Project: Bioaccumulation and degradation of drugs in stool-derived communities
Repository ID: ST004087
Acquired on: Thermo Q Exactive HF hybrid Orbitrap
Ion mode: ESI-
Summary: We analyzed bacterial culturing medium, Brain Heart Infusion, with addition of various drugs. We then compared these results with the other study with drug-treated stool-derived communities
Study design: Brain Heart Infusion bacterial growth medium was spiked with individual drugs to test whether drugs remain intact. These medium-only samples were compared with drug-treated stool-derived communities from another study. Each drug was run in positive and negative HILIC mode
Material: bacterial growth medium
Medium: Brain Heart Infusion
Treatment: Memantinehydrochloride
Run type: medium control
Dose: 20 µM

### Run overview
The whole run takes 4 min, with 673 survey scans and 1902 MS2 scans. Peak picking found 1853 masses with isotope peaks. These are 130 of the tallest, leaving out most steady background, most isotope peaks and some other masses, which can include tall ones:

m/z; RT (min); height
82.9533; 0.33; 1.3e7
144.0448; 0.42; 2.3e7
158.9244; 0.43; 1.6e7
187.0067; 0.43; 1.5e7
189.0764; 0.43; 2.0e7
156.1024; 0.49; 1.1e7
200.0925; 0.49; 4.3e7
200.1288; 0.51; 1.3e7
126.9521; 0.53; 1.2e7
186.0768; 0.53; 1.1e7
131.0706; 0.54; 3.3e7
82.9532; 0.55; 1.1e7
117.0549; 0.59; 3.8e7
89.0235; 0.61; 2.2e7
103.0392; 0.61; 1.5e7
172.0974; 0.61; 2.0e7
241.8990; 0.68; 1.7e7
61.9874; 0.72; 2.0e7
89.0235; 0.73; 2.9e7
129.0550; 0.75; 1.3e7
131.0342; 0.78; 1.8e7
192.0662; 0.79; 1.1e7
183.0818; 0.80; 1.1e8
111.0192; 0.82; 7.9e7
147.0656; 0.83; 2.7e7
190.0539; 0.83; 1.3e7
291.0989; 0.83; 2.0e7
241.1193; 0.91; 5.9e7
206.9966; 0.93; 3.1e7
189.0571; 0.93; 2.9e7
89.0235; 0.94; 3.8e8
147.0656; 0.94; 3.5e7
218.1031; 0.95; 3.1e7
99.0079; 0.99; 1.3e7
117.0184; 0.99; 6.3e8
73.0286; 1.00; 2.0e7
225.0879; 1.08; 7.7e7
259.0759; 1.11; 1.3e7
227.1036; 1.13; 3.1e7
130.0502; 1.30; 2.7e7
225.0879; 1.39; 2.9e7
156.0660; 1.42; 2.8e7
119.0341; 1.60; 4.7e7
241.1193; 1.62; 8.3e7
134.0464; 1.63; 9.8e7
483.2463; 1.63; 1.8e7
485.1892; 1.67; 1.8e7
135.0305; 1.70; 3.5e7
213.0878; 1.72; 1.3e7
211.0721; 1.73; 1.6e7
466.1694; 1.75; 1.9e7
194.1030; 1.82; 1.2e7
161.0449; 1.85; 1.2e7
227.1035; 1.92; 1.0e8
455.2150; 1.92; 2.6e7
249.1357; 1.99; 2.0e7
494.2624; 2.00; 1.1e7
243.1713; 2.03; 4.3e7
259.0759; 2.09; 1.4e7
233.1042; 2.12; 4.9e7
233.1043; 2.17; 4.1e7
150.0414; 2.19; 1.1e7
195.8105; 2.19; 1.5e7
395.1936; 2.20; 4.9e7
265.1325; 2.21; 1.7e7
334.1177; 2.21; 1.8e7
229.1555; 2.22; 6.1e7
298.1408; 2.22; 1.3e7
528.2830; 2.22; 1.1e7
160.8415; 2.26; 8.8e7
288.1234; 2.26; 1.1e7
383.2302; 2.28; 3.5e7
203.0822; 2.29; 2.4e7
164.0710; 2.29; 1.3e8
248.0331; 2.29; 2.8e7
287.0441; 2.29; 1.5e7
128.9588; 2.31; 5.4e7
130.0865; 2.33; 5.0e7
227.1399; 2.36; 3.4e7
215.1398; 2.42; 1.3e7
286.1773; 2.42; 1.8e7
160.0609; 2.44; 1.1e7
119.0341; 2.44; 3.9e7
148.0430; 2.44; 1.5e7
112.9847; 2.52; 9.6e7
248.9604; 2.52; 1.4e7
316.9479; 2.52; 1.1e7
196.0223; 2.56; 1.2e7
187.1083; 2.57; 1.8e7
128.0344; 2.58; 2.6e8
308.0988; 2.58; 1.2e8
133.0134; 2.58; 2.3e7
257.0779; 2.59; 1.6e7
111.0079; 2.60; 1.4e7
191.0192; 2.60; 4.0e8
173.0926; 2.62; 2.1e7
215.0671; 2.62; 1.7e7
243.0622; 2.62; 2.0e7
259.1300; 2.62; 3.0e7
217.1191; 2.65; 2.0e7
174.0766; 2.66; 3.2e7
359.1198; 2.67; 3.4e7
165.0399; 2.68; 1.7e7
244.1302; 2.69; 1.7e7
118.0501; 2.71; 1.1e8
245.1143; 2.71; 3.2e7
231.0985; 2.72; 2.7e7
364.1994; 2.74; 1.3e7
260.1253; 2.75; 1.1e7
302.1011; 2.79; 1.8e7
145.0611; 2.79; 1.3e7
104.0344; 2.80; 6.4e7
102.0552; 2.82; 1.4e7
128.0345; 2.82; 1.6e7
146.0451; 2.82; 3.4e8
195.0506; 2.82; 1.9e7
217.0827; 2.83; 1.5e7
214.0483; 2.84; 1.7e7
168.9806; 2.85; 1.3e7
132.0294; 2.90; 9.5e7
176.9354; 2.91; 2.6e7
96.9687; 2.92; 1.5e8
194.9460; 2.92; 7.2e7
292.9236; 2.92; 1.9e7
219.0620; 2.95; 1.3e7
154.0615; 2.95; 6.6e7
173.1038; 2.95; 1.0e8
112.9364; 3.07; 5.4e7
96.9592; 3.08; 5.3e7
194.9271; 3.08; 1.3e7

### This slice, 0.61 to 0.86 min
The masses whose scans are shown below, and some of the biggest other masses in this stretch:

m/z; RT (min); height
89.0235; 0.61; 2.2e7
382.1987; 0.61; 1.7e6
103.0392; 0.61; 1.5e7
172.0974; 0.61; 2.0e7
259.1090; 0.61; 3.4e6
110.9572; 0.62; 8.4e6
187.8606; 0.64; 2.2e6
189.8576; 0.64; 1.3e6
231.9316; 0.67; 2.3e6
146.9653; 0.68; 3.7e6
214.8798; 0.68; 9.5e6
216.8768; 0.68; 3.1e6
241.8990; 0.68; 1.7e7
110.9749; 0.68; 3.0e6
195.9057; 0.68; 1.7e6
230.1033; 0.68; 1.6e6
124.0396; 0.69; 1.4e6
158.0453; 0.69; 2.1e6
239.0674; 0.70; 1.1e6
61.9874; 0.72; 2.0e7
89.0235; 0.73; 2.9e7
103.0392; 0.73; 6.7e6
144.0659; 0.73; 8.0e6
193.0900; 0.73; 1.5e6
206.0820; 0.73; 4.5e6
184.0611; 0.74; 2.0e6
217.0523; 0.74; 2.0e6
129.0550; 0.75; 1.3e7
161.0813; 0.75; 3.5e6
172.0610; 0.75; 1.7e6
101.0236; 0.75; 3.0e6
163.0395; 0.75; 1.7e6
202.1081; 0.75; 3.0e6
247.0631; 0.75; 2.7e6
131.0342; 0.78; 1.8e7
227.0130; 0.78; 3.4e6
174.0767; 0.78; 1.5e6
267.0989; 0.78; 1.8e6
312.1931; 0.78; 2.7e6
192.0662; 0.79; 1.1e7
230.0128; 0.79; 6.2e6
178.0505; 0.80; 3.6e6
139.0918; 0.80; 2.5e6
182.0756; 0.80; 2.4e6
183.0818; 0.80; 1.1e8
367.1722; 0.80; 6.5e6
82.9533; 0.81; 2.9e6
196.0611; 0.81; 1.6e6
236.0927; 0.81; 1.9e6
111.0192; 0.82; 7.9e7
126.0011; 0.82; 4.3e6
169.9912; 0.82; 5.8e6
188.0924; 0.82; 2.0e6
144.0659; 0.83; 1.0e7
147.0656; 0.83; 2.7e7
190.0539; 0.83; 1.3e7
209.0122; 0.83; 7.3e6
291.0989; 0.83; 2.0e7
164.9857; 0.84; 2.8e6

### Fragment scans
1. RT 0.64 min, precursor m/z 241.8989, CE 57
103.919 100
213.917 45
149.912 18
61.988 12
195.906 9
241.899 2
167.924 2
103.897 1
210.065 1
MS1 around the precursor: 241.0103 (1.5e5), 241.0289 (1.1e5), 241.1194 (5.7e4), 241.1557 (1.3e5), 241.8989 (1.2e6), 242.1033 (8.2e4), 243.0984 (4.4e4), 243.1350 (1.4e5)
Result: Likely inorganic or metal-containing ion.

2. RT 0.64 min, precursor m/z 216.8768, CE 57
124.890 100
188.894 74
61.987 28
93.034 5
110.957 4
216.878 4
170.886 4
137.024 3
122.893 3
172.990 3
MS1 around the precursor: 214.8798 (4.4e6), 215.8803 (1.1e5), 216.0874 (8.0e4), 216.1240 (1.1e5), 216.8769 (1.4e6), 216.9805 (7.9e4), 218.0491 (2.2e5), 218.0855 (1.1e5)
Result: Likely inorganic or metal-containing ion.

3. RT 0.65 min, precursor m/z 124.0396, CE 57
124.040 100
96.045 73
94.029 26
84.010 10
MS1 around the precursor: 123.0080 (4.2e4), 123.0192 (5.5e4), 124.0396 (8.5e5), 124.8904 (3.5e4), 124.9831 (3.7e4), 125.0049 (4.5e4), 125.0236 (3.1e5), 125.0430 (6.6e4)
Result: Ion formula C6H6NO2-; adduct and structure open. May be an in-source fragment.

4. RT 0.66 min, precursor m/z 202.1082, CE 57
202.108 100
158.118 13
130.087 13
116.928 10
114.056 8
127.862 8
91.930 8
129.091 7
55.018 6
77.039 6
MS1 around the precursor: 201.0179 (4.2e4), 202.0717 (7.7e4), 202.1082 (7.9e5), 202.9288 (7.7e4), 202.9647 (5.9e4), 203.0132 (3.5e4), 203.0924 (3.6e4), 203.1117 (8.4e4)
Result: Neutral losses: CO2 to 158.118. C9H16NO4-; most likely C9H17NO4 as [M-H]-. No structure assigned. Likely class: Carboxylic acids and derivatives.

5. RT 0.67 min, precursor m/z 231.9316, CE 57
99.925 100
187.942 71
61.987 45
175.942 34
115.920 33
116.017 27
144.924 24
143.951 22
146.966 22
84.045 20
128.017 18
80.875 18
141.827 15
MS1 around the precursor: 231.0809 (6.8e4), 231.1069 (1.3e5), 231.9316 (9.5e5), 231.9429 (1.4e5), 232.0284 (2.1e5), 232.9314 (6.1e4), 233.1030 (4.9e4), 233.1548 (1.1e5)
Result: Likely inorganic or metal-containing ion.

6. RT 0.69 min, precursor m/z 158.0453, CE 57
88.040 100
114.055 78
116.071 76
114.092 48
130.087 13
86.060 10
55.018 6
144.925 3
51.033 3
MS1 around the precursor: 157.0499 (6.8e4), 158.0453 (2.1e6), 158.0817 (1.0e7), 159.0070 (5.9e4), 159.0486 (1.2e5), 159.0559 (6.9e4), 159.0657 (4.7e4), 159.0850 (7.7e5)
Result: C6H8NO4-; most likely C6H9NO4 as [M-H]-. No structure assigned.
Chance of each structure for C6H9NO4 [M-H]-:
2-(2-oxopropanoylamino)propanoic acid, CC(=O)C(=O)NC(C)C(=O)O 0.33
not listed 0.67

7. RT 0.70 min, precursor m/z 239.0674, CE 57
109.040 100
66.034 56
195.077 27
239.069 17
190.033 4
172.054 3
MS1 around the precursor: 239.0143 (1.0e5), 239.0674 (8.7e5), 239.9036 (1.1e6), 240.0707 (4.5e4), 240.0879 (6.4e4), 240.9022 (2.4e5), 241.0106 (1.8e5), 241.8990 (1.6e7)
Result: C10H11N2O5-; most likely C10H12N2O5 as [M-H]-. No structure assigned.
Chance of each structure for C10H12N2O5 [M-H]-:
2-(1H-pyrrole-2-carbonylamino)pentanedioic acid, O=C(O)CCC(NC(=O)c1ccc[nH]1)C(=O)O 0.18
not listed 0.82

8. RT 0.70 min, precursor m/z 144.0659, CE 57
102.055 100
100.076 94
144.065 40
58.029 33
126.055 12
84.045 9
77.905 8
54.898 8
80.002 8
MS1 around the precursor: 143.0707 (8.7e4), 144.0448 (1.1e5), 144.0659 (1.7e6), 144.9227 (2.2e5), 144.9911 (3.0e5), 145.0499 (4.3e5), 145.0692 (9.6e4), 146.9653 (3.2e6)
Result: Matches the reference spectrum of 4-acetamidobutanoate. Formula C6H11NO3, ion [M-H]-, structure CC(O)=NCCCC(=O)O. (Carboxylic acids and derivatives)

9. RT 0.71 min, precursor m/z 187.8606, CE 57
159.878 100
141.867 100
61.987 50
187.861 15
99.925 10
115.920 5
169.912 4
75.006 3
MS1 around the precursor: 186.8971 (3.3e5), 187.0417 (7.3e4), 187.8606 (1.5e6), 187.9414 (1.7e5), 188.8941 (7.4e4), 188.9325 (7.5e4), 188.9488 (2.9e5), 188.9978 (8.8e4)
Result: Likely inorganic or metal-containing ion.

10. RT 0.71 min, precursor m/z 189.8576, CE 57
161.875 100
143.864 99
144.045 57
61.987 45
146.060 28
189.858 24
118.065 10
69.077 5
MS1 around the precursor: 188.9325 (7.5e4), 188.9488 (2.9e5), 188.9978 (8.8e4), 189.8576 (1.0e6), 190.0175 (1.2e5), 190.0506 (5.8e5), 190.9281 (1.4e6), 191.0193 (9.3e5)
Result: Likely inorganic or metal-containing ion. A better scan would help confirm this.

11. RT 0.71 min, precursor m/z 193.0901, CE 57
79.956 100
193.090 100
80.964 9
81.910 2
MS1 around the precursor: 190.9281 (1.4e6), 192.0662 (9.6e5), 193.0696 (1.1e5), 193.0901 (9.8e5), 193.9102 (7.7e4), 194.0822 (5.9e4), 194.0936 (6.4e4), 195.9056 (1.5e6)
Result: C8H17O3S-; most likely C8H18O3S as [M-H]-. No structure assigned. Likely class: Organic sulfonic acids and derivatives.
Chance of each structure for C8H18O3S [M-H]-:
octane-1-sulfonic acid, CCCCCCCCS(=O)(=O)O 0.41
2-methylheptane-1-sulfonic acid, CCCCCC(C)CS(=O)(=O)O 0.06
3-methylheptane-1-sulfonic acid, CCCCC(C)CCS(=O)(=O)O 0.03
not listed 0.50

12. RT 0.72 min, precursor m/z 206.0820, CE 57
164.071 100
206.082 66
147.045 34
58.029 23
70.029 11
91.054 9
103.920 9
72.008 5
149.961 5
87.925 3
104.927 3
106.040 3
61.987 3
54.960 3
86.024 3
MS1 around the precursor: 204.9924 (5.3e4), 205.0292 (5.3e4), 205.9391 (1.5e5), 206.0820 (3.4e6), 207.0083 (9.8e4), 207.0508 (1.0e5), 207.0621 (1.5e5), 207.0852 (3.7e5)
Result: N-acetylphenylalanine, C11H13NO3, [M-H]-, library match (level 2). SMILES CC(=O)NC(Cc1ccccc1)C(=O)O Isomers are not excluded. Compound class: Organic acids and derivatives / Carboxylic acids and derivatives.

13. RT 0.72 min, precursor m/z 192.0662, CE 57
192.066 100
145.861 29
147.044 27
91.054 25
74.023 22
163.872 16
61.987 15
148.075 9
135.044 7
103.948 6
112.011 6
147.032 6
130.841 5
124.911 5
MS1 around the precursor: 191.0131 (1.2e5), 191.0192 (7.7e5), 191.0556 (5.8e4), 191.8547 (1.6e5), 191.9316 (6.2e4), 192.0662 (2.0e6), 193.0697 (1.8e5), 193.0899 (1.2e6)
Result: Neutral losses: CO2 to 148.075, CH3NO to 147.044. Ion formula C10H10NO3-; adduct and structure open. Likely class: Carboxylic acids and derivatives.

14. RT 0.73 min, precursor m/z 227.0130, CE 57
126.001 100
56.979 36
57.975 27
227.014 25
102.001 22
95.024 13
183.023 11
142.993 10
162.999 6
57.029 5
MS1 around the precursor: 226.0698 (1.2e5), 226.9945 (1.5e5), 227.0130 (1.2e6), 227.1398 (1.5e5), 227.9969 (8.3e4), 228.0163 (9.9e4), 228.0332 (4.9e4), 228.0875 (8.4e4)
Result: C8H7N2O4S-; most likely C8H8N2O4S as [M-H]-. No structure assigned.

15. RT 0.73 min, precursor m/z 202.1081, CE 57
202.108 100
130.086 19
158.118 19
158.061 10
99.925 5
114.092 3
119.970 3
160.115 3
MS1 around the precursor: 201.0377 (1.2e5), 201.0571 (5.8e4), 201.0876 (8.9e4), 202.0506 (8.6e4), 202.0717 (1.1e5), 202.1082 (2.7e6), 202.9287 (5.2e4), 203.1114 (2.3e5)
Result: C9H16NO4-; most likely C9H17NO4 as [M-H]-. No structure assigned. Likely class: Carboxylic acids and derivatives.

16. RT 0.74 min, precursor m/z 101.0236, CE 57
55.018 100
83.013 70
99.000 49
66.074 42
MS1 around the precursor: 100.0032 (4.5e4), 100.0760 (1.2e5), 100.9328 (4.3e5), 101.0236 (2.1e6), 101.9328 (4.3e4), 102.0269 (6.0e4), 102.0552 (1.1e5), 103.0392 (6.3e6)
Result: Neutral losses: H2O to 83.013, CH2O2 to 55.018. Best ion formula, uncertain: C4H5O3-.

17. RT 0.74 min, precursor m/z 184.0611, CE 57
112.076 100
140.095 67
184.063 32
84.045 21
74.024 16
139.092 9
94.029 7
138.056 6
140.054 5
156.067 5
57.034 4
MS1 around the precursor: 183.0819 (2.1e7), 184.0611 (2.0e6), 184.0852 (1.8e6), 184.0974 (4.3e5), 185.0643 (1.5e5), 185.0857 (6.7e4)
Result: Ion formula C8H10NO4-; adduct and structure open. Likely class: Carboxylic acids and derivatives.

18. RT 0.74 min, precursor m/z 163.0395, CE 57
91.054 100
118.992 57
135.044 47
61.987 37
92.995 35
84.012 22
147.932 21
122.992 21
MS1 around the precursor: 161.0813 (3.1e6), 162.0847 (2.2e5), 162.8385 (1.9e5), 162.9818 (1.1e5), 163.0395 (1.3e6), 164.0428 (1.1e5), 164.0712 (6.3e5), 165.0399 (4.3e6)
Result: Neutral losses: CO to 135.044. Ion formula C9H7O3-; adduct and structure open.

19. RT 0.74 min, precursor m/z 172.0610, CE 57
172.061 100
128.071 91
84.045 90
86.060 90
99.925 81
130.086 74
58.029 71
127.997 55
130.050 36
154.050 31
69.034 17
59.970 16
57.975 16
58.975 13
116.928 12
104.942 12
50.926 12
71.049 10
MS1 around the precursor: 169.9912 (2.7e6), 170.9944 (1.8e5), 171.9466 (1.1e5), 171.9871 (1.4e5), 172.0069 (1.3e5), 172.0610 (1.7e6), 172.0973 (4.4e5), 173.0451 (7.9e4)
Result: C7H10NO4-; most likely C7H11NO4 as [M-H]-. No structure assigned.
Chance of each structure for C7H11NO4 [M-H]-:
2-acetamido-5-oxopentanoic acid, CC(=O)NC(CCC=O)C(=O)O 0.19
CC(=O)C(=O)NCCCC(=O)O (in silico) 0.05
not listed 0.76

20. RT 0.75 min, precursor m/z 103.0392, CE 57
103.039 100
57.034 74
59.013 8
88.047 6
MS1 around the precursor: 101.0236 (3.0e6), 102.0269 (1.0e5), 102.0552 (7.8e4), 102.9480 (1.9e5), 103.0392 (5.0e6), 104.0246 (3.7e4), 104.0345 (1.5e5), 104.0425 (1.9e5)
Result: Ion formula C4H7O3-; adduct and structure open.

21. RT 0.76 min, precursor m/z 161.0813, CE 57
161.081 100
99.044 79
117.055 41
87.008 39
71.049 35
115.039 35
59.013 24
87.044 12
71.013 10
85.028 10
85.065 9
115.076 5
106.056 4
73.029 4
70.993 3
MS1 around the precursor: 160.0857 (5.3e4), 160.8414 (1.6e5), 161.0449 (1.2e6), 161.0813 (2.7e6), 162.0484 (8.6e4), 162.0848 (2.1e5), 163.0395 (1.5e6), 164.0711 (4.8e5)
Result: Ion formula C7H13O4-; adduct and structure open.

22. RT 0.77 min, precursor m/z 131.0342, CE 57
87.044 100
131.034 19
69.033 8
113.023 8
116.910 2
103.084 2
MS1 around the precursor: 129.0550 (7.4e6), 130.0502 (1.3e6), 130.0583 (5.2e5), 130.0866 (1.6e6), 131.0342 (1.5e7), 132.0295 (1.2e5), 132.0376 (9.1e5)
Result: Ion formula C5H7O4-; adduct and structure open.

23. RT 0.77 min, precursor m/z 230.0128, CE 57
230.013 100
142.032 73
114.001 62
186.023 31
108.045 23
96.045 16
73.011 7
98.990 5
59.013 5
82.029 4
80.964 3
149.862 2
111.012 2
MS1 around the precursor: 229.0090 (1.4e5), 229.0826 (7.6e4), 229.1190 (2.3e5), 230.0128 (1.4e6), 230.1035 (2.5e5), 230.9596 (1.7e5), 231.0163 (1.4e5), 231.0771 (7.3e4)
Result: Neutral losses: CO2 to 186.023. [M-H]- of C8H9NO5S; best candidate, uncertain: O=C(O)C1CSC2(C(=O)O)CCC(=O)N12. Likely class: Carboxylic acids and derivatives.
Chance of each structure for C8H9NO5S [M-H]-:
O=C(O)C1CSC2(C(=O)O)CCC(=O)N12 0.54
not listed 0.46

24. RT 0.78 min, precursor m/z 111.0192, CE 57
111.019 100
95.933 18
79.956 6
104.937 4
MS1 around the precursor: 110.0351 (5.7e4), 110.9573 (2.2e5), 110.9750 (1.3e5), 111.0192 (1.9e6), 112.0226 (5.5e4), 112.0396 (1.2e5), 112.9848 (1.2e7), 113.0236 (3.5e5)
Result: Best ion formula, uncertain: C4H3N2O2-.

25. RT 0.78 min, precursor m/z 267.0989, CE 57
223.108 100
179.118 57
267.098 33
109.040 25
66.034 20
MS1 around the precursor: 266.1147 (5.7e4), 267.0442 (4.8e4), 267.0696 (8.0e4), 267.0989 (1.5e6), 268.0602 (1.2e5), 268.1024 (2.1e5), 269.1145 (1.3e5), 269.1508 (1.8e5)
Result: Ion formula C12H15N2O5-; adduct and structure open. Likely class: Carboxylic acids and derivatives.

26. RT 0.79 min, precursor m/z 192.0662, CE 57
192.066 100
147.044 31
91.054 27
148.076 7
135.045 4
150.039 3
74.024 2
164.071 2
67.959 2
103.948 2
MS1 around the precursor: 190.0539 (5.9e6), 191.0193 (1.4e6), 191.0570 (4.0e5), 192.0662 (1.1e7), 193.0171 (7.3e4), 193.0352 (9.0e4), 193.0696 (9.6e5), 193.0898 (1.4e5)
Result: Neutral losses: CO2 to 148.076, CH3NO to 147.044. [M-H]- of C10H11NO3, probably N-Formyl-phenylalanine, O=CNC(Cc1ccccc1)C(=O)O. Likely class: Carboxylic acids and derivatives.
Chance of each structure for C10H11NO3 [M-H]-:
N-Formyl-phenylalanine, O=CNC(Cc1ccccc1)C(=O)O 0.79
not listed 0.21

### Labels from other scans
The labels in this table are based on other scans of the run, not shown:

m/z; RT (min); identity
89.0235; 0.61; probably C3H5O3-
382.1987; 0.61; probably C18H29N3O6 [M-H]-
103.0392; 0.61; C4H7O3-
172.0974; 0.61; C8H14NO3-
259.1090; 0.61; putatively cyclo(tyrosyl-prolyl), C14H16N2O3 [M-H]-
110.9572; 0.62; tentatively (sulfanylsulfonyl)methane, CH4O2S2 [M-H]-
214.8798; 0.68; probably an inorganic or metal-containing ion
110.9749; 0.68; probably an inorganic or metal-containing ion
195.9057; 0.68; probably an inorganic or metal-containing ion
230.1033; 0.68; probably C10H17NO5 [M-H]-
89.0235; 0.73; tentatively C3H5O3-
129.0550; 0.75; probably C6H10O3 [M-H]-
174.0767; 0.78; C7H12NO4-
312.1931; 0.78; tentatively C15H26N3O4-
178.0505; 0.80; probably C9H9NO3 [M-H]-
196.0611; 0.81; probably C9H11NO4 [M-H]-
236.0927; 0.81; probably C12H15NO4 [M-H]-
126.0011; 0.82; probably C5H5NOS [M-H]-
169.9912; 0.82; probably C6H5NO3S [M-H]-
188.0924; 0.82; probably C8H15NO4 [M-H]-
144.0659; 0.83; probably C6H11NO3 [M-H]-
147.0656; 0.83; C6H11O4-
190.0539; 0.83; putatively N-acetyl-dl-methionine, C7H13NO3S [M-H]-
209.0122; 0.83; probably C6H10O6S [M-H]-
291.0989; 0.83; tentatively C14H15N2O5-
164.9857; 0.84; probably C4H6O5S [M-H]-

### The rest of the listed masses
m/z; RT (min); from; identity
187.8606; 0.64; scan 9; probably an inorganic or metal-containing ion
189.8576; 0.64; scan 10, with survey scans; probably an isotope peak of 187.8606
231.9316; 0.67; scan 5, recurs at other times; probably an inorganic or metal-containing ion (perhaps background, or a peak's tail)
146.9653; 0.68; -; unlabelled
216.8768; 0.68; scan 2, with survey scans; probably an isotope peak of 214.8798
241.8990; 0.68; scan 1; probably an inorganic or metal-containing ion
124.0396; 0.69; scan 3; C6H6NO2-
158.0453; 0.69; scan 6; probably C6H9NO4 [M-H]-
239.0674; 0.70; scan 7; probably C10H12N2O5 [M-H]-
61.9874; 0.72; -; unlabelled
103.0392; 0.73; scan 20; C4H7O3-
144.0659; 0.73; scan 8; putatively 4-acetamidobutanoate, C6H11NO3 [M-H]-
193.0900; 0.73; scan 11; probably C8H18O3S [M-H]-
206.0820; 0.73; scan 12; putatively N-acetylphenylalanine, C11H13NO3 [M-H]-
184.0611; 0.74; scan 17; C8H10NO4-
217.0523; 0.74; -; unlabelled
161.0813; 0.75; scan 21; C7H13O4-
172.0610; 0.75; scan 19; probably C7H11NO4 [M-H]-
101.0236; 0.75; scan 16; tentatively C4H5O3-
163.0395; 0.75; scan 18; probably C9H7O3-
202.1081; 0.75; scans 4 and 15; probably C9H17NO4 [M-H]-
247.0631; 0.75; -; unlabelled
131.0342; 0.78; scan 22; C5H7O4-
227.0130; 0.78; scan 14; probably C8H8N2O4S [M-H]-
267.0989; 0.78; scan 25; C12H15N2O5-
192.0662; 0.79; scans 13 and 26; likely N-Formyl-phenylalanine, C10H11NO3 [M-H]-
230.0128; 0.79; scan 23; tentatively O=C(O)C1CSC2(C(=O)O)CCC(=O)N12, C8H9NO5S [M-H]-
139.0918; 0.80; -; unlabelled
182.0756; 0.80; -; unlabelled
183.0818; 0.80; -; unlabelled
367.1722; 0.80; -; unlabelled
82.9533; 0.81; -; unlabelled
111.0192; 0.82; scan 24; tentatively C4H3N2O2-